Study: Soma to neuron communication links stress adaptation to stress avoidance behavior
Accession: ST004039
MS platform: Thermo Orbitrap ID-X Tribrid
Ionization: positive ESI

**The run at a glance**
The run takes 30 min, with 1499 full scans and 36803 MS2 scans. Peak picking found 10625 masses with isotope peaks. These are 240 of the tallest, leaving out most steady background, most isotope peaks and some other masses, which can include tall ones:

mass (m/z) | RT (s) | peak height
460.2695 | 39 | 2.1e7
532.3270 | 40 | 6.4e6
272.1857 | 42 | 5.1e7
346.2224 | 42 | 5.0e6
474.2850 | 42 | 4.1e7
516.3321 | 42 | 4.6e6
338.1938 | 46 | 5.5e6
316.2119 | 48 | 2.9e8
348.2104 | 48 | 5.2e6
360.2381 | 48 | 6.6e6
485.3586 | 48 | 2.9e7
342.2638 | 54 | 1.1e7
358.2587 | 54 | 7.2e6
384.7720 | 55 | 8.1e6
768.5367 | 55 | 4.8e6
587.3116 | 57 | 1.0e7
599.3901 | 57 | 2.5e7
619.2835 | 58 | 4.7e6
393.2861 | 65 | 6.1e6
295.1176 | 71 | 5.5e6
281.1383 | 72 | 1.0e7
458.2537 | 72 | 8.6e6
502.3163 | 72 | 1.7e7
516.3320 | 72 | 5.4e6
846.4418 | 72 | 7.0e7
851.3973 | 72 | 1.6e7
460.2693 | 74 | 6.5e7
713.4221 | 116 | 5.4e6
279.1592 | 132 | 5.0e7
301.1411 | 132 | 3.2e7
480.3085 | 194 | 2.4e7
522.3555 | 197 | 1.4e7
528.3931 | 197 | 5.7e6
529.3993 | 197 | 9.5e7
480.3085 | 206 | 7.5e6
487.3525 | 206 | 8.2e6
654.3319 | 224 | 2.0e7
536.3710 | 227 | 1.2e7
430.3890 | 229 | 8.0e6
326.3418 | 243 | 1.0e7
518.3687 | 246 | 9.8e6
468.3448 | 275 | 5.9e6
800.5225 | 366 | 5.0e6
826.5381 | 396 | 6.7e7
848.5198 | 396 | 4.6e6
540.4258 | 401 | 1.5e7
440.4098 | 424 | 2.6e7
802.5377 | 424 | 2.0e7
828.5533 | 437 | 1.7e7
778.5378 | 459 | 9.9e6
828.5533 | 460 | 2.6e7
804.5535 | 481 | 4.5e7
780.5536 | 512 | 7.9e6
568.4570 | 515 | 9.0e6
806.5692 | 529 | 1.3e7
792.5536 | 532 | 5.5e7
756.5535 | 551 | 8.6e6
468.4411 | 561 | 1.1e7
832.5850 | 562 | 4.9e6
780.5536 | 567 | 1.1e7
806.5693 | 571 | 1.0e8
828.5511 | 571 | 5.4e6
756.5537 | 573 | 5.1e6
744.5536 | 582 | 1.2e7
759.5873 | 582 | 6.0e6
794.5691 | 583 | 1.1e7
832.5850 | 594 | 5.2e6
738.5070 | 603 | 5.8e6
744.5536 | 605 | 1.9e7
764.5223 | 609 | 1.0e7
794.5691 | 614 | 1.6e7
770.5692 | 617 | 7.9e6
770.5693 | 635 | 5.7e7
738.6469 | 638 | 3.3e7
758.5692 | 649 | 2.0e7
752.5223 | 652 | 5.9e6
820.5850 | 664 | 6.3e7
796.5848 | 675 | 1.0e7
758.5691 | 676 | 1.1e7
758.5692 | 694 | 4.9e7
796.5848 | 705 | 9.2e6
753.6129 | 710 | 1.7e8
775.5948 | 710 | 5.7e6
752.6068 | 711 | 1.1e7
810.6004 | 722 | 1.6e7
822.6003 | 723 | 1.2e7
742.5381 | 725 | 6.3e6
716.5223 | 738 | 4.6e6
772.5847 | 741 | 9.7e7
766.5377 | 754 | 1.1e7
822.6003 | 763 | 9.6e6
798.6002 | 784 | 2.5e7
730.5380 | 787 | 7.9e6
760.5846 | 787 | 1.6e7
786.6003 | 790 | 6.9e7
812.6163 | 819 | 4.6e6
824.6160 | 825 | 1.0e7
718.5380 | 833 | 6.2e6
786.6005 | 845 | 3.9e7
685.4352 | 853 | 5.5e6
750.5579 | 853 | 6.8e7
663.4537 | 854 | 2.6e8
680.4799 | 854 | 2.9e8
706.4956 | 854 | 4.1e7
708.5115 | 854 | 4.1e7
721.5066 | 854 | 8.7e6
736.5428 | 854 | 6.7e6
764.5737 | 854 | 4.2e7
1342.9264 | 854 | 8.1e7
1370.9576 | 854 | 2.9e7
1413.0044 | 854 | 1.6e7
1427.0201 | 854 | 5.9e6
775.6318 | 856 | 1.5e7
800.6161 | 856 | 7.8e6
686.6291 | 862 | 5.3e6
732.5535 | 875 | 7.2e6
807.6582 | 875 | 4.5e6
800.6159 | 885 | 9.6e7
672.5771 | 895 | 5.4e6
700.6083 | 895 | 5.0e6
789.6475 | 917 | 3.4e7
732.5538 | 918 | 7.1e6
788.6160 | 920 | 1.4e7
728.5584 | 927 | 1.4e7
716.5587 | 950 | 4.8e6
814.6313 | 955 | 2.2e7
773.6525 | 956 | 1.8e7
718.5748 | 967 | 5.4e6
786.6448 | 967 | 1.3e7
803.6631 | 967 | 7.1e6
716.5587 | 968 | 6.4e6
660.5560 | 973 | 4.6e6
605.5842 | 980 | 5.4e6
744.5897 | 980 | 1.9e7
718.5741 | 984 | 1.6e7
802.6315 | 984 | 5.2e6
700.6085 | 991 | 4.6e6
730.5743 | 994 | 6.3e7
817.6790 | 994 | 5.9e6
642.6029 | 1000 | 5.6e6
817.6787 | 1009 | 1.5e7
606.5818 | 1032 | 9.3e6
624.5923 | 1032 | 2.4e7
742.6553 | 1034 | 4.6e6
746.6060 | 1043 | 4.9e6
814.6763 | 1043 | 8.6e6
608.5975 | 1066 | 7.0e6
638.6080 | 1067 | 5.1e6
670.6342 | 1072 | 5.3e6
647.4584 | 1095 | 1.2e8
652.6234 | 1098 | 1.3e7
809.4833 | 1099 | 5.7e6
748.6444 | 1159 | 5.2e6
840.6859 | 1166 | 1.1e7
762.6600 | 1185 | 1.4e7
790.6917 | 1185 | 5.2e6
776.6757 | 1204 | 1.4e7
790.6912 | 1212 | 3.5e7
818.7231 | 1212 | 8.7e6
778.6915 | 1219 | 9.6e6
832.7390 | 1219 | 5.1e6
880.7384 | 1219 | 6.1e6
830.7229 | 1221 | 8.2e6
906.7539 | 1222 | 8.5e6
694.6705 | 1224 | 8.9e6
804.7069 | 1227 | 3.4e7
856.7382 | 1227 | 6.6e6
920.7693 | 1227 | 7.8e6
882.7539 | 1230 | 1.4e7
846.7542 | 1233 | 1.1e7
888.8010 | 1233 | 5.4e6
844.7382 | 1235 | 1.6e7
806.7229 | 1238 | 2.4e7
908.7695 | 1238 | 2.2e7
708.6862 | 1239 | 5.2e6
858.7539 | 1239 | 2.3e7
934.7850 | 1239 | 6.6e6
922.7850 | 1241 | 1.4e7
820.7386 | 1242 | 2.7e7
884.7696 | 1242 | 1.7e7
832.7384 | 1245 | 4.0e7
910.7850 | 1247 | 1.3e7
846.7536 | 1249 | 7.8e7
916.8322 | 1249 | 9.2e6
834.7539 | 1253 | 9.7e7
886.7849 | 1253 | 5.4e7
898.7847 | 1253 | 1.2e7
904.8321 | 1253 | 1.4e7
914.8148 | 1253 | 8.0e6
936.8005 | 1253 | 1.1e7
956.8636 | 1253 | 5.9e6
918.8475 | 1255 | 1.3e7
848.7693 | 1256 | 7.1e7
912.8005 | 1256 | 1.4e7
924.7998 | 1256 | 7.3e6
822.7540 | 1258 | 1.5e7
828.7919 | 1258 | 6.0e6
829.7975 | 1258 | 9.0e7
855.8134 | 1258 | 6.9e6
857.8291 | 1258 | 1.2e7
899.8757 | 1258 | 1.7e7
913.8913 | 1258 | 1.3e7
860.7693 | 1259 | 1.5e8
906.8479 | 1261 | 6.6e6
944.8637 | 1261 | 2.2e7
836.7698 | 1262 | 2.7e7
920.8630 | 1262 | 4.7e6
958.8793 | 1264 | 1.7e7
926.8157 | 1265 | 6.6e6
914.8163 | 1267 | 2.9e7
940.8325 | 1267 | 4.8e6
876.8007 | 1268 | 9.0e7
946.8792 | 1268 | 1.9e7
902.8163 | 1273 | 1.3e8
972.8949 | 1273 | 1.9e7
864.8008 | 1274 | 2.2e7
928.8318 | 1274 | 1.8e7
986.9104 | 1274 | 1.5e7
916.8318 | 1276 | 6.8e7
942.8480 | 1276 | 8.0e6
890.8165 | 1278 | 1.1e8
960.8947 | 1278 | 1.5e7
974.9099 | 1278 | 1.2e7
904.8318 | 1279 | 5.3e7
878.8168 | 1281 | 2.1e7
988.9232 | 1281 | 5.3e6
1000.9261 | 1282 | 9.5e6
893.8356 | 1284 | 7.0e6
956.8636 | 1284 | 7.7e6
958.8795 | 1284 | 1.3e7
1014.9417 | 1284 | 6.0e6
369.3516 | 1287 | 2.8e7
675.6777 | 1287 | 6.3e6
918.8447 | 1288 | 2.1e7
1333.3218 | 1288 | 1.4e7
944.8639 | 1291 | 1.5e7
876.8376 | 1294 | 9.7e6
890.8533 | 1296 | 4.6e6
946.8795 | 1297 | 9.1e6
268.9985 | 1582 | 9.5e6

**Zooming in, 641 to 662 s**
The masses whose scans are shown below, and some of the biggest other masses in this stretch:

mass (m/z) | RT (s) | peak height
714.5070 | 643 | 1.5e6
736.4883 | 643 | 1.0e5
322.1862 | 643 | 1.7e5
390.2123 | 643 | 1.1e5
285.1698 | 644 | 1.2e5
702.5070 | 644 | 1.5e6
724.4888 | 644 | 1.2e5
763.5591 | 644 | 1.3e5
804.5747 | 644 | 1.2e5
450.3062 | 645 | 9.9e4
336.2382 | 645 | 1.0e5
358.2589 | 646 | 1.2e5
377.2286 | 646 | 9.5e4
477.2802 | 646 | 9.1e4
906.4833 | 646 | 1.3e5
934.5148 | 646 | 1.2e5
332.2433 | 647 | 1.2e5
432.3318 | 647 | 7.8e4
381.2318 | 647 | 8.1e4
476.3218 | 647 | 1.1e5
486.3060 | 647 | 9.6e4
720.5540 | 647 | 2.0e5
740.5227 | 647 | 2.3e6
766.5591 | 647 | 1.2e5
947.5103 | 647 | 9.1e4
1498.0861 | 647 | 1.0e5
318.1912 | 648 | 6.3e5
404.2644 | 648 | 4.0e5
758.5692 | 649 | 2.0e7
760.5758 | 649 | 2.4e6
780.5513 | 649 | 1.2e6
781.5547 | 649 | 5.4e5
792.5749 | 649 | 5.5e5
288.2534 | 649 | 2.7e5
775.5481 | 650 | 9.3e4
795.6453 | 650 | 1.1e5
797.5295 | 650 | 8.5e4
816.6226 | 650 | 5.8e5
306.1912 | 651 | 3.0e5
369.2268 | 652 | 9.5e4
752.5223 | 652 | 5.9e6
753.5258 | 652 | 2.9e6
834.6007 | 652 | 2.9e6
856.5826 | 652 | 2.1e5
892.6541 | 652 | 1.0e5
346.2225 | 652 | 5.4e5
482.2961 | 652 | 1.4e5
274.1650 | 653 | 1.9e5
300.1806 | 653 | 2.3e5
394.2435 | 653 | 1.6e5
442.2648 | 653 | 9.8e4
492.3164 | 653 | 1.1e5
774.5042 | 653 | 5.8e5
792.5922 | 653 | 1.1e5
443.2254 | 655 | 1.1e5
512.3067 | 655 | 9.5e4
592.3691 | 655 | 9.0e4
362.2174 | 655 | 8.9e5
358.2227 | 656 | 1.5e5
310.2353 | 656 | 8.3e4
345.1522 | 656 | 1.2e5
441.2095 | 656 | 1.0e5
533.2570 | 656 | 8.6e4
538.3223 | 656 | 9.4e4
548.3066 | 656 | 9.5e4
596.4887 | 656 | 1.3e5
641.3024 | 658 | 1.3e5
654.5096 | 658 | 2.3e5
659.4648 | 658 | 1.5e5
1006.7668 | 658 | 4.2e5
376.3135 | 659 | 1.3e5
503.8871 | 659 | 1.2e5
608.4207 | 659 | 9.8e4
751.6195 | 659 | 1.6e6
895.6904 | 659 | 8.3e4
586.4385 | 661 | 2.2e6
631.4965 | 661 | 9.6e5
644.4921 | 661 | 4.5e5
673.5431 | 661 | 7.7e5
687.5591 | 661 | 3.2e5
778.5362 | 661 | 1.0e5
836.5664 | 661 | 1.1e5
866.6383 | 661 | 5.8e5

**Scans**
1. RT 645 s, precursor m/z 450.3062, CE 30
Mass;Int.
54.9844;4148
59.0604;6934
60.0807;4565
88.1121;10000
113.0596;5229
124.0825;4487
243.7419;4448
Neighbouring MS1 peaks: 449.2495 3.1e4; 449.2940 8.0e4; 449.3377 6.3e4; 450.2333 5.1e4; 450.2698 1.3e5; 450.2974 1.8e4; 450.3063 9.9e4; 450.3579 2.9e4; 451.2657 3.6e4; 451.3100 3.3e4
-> Tentative composition C22H44NO8+. Another ion of the same compound would help confirm this. Much of the strong signal is not assigned to this ion. The spectrum may be mixed.

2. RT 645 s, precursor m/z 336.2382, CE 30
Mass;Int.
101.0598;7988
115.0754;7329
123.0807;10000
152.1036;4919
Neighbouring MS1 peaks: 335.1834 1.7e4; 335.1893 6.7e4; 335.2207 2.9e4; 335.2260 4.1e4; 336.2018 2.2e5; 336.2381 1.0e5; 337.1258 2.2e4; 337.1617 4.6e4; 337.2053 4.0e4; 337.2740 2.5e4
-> Tentative composition C16H34NO6+. Another ion of the same compound would help confirm this. The spectrum may be mixed.
Peak formulas, by exact mass:
  101.0598 C5H9O2+
  115.0754 C6H11O2+
  123.0807 C8H11O+

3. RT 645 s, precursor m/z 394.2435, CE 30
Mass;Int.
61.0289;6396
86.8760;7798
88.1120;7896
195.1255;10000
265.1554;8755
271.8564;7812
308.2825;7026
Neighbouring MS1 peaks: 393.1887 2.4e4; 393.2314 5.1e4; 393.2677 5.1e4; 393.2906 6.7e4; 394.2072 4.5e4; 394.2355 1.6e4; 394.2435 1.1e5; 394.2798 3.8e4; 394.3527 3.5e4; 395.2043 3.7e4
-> Tentative composition C18H36NO8+. Another ion of the same compound would help confirm this. Much of the strong signal is not assigned to this ion. The spectrum may be mixed.

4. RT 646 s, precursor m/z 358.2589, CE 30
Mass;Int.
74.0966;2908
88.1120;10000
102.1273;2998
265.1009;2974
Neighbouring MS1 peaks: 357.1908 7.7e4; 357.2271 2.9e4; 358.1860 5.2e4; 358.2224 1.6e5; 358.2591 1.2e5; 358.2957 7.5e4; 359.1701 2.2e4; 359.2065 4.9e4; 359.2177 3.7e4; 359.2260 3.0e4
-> Tentative composition C19H36NO5+. The spectrum may be mixed.
Peak formulas, by exact mass:
  74.0966 C4H12N+
  88.1120 C5H14N+
  102.1273 C6H16N+

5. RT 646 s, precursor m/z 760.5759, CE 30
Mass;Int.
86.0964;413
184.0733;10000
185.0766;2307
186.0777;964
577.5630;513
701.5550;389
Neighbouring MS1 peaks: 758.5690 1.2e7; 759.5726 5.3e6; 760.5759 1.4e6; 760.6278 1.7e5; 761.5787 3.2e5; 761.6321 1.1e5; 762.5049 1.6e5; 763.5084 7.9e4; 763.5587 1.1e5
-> Probably PC 34:2, C42H80NO8P, as [M+H]+. What was isolated is the M+2 isotope of that ion.

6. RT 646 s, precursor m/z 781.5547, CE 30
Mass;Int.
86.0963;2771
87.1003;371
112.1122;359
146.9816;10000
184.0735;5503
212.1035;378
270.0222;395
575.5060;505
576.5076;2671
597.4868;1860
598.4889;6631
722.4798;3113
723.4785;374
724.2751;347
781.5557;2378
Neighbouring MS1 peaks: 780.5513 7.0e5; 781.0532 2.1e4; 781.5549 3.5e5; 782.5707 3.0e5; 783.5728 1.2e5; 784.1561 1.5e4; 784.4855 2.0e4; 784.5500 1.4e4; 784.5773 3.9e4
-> Tentative composition C44H79NO8P+. What was isolated is the M+1 isotope of that ion.

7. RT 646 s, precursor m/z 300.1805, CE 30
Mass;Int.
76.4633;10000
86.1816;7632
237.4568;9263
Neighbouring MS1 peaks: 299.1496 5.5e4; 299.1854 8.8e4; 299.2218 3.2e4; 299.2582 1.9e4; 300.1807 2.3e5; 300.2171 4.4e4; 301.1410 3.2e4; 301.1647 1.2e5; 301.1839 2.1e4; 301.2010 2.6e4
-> Tentative composition C15H26NO5+. Another ion of the same compound would help confirm this. Much of the strong signal is not assigned to this ion.

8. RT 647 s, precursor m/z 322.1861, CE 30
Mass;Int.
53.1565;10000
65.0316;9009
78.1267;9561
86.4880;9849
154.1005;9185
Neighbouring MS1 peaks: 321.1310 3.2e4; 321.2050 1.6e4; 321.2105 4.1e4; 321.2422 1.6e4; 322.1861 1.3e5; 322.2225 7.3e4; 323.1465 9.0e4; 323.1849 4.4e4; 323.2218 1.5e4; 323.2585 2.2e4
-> Ion formula C14H28NO7+; adduct and structure open. This scan alone may not settle the call. Much of the strong signal is not assigned to this ion.

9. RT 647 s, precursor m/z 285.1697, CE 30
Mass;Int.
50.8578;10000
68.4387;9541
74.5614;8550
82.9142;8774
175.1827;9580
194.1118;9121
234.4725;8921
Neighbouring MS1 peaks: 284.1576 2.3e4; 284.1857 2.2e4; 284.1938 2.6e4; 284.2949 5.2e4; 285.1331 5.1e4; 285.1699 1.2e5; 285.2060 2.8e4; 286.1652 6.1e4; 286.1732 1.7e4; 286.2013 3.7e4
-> Tentative composition C15H25O5+. Another ion of the same compound would help confirm this. Much of the strong signal is not assigned to this ion.

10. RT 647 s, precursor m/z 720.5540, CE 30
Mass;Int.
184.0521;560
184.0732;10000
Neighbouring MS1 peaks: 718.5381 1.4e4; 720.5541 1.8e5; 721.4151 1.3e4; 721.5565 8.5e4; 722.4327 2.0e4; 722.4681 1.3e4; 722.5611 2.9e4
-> A weak lead: PC 31:0, C39H78NO8P, [M+H]+.
Peak formulas, by exact mass:
  184.0732 C5H15NO4P+

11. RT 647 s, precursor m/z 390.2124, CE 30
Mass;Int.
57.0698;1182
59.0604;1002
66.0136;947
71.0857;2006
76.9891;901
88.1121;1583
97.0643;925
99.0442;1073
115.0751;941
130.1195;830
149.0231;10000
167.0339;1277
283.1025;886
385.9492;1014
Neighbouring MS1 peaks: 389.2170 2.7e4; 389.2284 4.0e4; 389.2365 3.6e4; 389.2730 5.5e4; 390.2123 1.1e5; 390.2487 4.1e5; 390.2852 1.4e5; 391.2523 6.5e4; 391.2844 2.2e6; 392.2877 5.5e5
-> Fragments with one fitting formula: 115.0751 C6H11O2+, 99.0442 C5H7O2+, 97.0643 C6H9O+, 88.1121 C5H14N+, 71.0857 C5H11+, 59.0604 C2H7N2+, 57.0698 C4H9+. The spectrum may be mixed.

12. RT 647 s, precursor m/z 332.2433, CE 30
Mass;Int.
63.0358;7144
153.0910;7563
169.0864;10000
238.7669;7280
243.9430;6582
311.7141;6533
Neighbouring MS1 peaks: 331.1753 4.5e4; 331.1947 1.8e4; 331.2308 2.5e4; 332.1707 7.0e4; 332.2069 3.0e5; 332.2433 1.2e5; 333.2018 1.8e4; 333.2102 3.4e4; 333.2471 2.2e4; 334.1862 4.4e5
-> Tentative composition C17H34NO5+. This scan alone may not settle the call. Much of the strong signal is not assigned to this ion. The spectrum may be mixed.

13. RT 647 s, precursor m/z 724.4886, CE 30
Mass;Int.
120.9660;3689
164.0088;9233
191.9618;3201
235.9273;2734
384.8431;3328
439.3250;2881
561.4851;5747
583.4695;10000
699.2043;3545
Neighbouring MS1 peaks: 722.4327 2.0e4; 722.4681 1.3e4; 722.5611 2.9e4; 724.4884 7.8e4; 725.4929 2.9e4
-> Tentative composition C38H72NNaO8P+.
Peak formulas, by exact mass:
  164.0088 C2H8NNaO4P+
  561.4851 C34H66NaO4+

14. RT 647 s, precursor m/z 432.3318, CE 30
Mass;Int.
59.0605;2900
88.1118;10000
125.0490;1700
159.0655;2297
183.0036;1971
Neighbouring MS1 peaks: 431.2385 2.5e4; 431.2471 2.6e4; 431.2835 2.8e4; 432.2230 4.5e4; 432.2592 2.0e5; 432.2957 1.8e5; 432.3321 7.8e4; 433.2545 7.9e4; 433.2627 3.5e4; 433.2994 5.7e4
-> Fragments with one fitting formula: 88.1118 C5H14N+, 59.0605 C2H7N2+. The spectrum may be mixed.

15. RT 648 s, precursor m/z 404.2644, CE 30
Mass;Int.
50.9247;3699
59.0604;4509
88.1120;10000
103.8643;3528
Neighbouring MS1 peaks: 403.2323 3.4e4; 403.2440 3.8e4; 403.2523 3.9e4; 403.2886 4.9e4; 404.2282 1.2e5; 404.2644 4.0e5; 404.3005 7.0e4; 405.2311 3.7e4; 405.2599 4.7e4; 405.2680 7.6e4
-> Tentative composition C20H38NO7+. This scan alone may not settle the call. Much of the strong signal is not assigned to this ion.

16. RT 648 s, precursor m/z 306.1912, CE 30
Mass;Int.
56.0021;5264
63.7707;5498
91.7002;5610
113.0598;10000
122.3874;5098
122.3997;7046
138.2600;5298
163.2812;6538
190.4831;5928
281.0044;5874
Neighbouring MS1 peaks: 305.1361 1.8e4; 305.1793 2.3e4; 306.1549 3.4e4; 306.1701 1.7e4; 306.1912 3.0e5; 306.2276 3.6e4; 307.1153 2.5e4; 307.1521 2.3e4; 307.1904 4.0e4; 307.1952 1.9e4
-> Ion formula C14H28NO6+; adduct and structure open. Another ion of the same compound would help confirm this. Much of the strong signal is not assigned to this ion.

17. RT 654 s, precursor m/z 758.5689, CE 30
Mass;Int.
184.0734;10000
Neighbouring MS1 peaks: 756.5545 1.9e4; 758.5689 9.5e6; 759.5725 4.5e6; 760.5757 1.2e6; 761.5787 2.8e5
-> [M+H]+ of PC 34:2, C42H80NO8P.
Peak formulas, by exact mass:
  184.0734 C5H15NO4P+

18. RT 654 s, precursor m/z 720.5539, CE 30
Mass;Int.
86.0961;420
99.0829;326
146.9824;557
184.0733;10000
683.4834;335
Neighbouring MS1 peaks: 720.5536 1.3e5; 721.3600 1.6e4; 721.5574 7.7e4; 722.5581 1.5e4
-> [M+H]+ of PC 31:0, C39H78NO8P.
Peak formulas, by exact mass:
  86.0961 C5H12N+
  184.0733 C5H15NO4P+

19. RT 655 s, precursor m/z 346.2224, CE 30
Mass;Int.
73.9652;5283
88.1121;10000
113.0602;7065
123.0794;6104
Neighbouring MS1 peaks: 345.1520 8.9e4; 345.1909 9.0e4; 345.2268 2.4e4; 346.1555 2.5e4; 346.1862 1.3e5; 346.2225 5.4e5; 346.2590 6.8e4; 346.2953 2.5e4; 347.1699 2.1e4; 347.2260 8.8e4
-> Ion formula C17H32NO6+; adduct and structure open.
Peak formulas, by exact mass:
  88.1121 C5H14N+
  113.0602 C6H9O2+
  123.0794 C8H11O+

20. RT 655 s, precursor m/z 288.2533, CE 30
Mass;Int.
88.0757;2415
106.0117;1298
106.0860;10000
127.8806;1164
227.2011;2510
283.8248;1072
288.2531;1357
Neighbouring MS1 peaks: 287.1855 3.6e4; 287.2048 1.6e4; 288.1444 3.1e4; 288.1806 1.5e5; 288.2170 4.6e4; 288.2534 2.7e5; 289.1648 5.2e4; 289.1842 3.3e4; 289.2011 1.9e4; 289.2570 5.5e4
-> Lauryl diethanolamide, CCCCCCCCCCCC(=O)N(CCO)CCO or a close isomer (C16H33NO3, [M+H]+).
Peak formulas, by exact mass:
  88.0757 C4H10NO+
  106.0860 C4H12NO2+
  227.2011 C14H27O2+ (loss of C2H7NO)
  288.2531 C16H34NO3+ precursor
Candidates for C16H33NO3 [M+H]+, with the chance of each:
  16% Lauryl diethanolamide, CCCCCCCCCCCC(=O)N(CCO)CCO
  84% not listed

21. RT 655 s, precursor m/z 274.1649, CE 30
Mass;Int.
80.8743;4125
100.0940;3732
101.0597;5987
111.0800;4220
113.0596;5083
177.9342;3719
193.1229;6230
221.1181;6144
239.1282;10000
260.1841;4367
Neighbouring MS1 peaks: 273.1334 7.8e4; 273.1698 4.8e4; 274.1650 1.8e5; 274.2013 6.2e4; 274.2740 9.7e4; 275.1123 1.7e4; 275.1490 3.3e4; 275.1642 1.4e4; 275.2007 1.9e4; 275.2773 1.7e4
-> Likely formula C13H20O5 ([M+NH4]+, ion C13H24NO5+).
Peak formulas, by exact mass:
  101.0597 C5H9O2+
  111.0800 C7H11O+
  113.0596 C6H9O2+
  193.1229 C12H17O2+
  239.1282 C13H19O4+ (loss of H2O + NH3)

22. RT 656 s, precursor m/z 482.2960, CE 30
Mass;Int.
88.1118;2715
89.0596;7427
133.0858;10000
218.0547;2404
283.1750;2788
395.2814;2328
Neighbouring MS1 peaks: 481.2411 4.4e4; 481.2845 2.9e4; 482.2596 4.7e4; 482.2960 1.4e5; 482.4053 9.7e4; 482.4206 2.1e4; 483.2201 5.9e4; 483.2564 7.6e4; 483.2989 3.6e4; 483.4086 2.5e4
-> Ion formula C22H44NO10+; adduct and structure open.
Peak formulas, by exact mass:
  88.1118 C5H14N+
  89.0596 C4H9O2+
  133.0858 C6H13O3+
  283.1750 C12H27O7+

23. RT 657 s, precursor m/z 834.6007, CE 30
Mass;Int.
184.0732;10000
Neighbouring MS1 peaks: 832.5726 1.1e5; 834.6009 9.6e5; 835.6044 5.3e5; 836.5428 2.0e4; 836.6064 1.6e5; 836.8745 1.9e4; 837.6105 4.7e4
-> [M+H]+ of PC 40:6, C48H84NO8P.
Peak formulas, by exact mass:
  184.0732 C5H15NO4P+

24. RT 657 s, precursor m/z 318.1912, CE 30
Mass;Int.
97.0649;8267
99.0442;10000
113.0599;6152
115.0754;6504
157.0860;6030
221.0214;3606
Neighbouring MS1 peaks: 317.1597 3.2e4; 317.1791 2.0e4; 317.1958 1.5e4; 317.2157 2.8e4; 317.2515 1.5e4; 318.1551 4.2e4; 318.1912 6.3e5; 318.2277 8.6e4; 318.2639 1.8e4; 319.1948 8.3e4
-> Likely formula C15H24O6 ([M+NH4]+, ion C15H28NO6+).
Peak formulas, by exact mass:
  97.0649 C6H9O+
  99.0442 C5H7O2+
  113.0599 C6H9O2+
  115.0754 C6H11O2+
  157.0860 C8H13O3+

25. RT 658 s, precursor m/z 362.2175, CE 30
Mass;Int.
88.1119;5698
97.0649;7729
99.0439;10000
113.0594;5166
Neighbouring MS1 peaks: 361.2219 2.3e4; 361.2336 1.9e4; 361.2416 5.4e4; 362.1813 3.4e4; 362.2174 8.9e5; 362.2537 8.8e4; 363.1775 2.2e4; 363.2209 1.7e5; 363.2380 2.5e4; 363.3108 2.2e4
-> Ion formula C17H32NO7+; adduct and structure open.
Peak formulas, by exact mass:
  97.0649 C6H9O+
  99.0439 C5H7O2+
  113.0594 C6H9O2+

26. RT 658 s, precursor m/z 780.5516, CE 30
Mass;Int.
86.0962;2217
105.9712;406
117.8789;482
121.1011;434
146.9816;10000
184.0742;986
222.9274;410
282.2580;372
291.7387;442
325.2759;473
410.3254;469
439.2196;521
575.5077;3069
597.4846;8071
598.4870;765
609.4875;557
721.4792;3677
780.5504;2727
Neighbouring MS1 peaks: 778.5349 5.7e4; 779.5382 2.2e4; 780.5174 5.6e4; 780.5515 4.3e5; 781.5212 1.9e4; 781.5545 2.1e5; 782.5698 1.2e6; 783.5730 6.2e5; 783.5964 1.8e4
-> Likely formula C42H80NO8P ([M+Na]+, ion C42H80NNaO8P+).
Peak formulas, by exact mass:
  86.0962 C5H12N+
  121.1011 C9H13+
  146.9816 C2H5NaO4P+
  410.3254 C24H44NO4+
  609.4875 C40H65O4+
  780.5504 C42H80NNaO8P+ precursor

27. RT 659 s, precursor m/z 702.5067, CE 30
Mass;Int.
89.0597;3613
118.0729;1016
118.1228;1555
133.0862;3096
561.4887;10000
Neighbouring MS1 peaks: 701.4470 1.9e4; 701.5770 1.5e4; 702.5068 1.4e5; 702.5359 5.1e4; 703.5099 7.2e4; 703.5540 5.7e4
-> phosphatidylethanolamine; PE 33:2; C38H72NO8P; [M+H]+.
Peak formulas, by exact mass:
  118.1228 C6H16NO+

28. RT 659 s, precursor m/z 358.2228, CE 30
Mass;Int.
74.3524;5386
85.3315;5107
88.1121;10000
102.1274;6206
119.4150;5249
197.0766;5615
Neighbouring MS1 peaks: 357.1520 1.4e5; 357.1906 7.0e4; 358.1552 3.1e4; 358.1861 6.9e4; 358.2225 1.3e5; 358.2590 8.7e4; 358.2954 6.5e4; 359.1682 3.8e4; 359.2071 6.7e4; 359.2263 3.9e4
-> Tentative composition C18H32NO6+. Another ion of the same compound would help confirm this. Much of the strong signal is not assigned to this ion. The spectrum may be mixed.

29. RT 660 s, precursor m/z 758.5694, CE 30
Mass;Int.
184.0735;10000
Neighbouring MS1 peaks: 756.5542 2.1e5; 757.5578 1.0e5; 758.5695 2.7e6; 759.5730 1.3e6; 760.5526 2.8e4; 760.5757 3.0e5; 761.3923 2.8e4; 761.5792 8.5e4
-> [M+H]+ of PC 34:2, C42H80NO8P.
Peak formulas, by exact mass:
  184.0735 C5H15NO4P+

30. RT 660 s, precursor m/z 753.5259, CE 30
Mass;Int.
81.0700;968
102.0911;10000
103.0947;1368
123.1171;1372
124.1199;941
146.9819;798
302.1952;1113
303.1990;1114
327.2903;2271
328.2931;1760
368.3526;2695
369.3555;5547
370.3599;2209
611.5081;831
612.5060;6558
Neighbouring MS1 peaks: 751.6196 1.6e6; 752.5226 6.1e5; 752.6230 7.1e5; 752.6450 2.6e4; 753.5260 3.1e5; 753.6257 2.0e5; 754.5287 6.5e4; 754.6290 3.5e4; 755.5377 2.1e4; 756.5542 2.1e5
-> Ion formula C42H75NO8P+; adduct and structure open. What was isolated is the M+1 isotope of that ion.

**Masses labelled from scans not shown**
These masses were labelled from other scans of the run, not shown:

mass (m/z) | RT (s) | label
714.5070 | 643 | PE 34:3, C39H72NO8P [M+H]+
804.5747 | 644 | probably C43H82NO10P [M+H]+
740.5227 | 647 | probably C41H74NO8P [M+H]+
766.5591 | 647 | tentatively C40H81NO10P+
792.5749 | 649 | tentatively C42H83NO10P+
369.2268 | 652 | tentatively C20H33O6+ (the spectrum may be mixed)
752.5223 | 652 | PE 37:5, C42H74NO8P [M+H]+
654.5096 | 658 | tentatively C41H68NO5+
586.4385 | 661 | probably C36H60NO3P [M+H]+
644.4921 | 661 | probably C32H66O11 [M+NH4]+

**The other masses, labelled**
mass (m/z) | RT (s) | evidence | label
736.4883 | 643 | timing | probably [M+Na]+ of the molecule that gives 714.5070 (PE 34:3)
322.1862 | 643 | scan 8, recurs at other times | probably C14H28NO7+ (the spectrum may be mixed) (perhaps background, or a peak's tail)
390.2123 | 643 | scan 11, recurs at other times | not assigned (perhaps background, or a peak's tail)
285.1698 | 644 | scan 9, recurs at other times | tentatively C15H25O5+ (the spectrum may be mixed) (perhaps background, or a peak's tail)
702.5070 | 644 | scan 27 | PE 33:2, C38H72NO8P [M+H]+
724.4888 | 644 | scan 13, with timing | probably [M+Na]+ of the molecule that gives 702.5070 (PE 33:2)
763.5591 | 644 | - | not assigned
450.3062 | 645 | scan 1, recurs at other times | tentatively C22H44NO8+ (the spectrum may be mixed) (perhaps background, or a peak's tail)
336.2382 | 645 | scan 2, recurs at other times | tentatively C16H34NO6+ (the spectrum may be mixed) (perhaps background, or a peak's tail)
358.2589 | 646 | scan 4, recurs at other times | tentatively C19H36NO5+ (the spectrum may be mixed) (perhaps background, or a peak's tail)
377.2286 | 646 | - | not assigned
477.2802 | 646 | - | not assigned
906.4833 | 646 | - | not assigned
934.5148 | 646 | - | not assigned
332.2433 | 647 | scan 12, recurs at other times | tentatively C17H34NO5+ (the spectrum may be mixed) (perhaps background, or a peak's tail)
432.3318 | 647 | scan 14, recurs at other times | not assigned (perhaps background, or a peak's tail)
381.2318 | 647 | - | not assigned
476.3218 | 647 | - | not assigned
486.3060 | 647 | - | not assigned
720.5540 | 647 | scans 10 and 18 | PC 31:0, C39H78NO8P [M+H]+
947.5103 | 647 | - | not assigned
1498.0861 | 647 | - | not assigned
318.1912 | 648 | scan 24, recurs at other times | probably C15H24O6 [M+NH4]+ (perhaps background, or a peak's tail)
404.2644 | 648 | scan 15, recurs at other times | tentatively C20H38NO7+ (the spectrum may be mixed) (perhaps background, or a peak's tail)
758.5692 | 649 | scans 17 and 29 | PC 34:2, C42H80NO8P [M+H]+
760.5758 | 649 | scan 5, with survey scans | probably an isotope peak of 758.5692
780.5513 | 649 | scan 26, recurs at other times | probably C42H80NO8P [M+Na]+ (perhaps background, or a peak's tail)
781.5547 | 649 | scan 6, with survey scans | probably an isotope peak of 780.5513
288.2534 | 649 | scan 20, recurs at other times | Lauryl diethanolamide or an isomer, C16H33NO3 [M+H]+, usually a lab contaminant (perhaps background, or a peak's tail)
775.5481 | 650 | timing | probably [M+H]+ of the molecule that gives 792.5749 (tentatively C42H79O10P)
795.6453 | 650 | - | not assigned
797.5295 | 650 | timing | probably [M+Na]+ of the molecule that gives 792.5749 (tentatively C42H79O10P)
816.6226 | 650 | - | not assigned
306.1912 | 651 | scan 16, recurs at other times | probably C14H28NO6+ (the spectrum may be mixed) (perhaps background, or a peak's tail)
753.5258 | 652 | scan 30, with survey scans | probably an isotope peak of 752.5223
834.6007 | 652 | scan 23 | PC 40:6, C48H84NO8P [M+H]+
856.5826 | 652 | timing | probably [M+Na]+ of the molecule that gives 834.6007 (PC 40:6)
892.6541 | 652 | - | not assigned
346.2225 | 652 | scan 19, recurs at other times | C17H32NO6+ (perhaps background, or a peak's tail)
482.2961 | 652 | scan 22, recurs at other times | C22H44NO10+ (perhaps background, or a peak's tail)
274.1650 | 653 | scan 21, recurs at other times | probably C13H20O5 [M+NH4]+ (perhaps background, or a peak's tail)
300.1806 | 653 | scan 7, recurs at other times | tentatively C15H26NO5+ (the spectrum may be mixed) (perhaps background, or a peak's tail)
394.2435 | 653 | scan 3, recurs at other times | tentatively C18H36NO8+ (the spectrum may be mixed) (perhaps background, or a peak's tail)
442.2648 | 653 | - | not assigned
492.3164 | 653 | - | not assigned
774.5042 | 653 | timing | probably [M+Na]+ of the molecule that gives 752.5223 (PE 37:5)
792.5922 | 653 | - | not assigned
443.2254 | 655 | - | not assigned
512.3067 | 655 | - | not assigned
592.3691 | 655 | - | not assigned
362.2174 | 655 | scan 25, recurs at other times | C17H32NO7+ (perhaps background, or a peak's tail)
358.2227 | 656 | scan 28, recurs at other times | tentatively C18H32NO6+ (the spectrum may be mixed) (perhaps background, or a peak's tail)
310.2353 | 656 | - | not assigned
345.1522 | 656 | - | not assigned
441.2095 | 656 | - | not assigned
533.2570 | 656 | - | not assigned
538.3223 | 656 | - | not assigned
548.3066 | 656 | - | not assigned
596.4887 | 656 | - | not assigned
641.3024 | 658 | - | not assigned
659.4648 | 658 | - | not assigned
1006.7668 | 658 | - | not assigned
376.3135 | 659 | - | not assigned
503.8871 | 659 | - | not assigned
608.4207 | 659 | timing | probably [M+Na]+ of the molecule that gives 586.4385 (C36H60NO3P)
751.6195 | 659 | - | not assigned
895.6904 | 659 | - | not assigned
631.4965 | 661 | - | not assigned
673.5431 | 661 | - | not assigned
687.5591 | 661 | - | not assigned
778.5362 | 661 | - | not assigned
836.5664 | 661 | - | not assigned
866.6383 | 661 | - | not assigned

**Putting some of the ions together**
- At 643 s, 2 masses probably come from one molecule, PE 34:3 (C39H72NO8P): 714.5070 [M+H]+ and 736.4883 [M+Na]+.
- At 644 s, 2 masses probably come from one molecule, PE 33:2 (C38H72NO8P): 702.5070 [M+H]+ and 724.4888 [M+Na]+.
- At 649 s, 3 masses probably come from one molecule, C42H79O10P: 792.5749 [M+NH4]+, 775.5481 [M+H]+ and 797.5295 [M+Na]+.
- At 652 s, 2 masses probably come from one molecule, PC 40:6 (C48H84NO8P): 834.6007 [M+H]+ and 856.5826 [M+Na]+.
- At 652 s, 2 masses probably come from one molecule, PE 37:5 (C42H74NO8P): 752.5223 [M+H]+ and 774.5042 [M+Na]+.
- At 661 s, 2 masses probably come from one molecule, C36H60NO3P: 586.4385 [M+H]+ and 608.4207 [M+Na]+.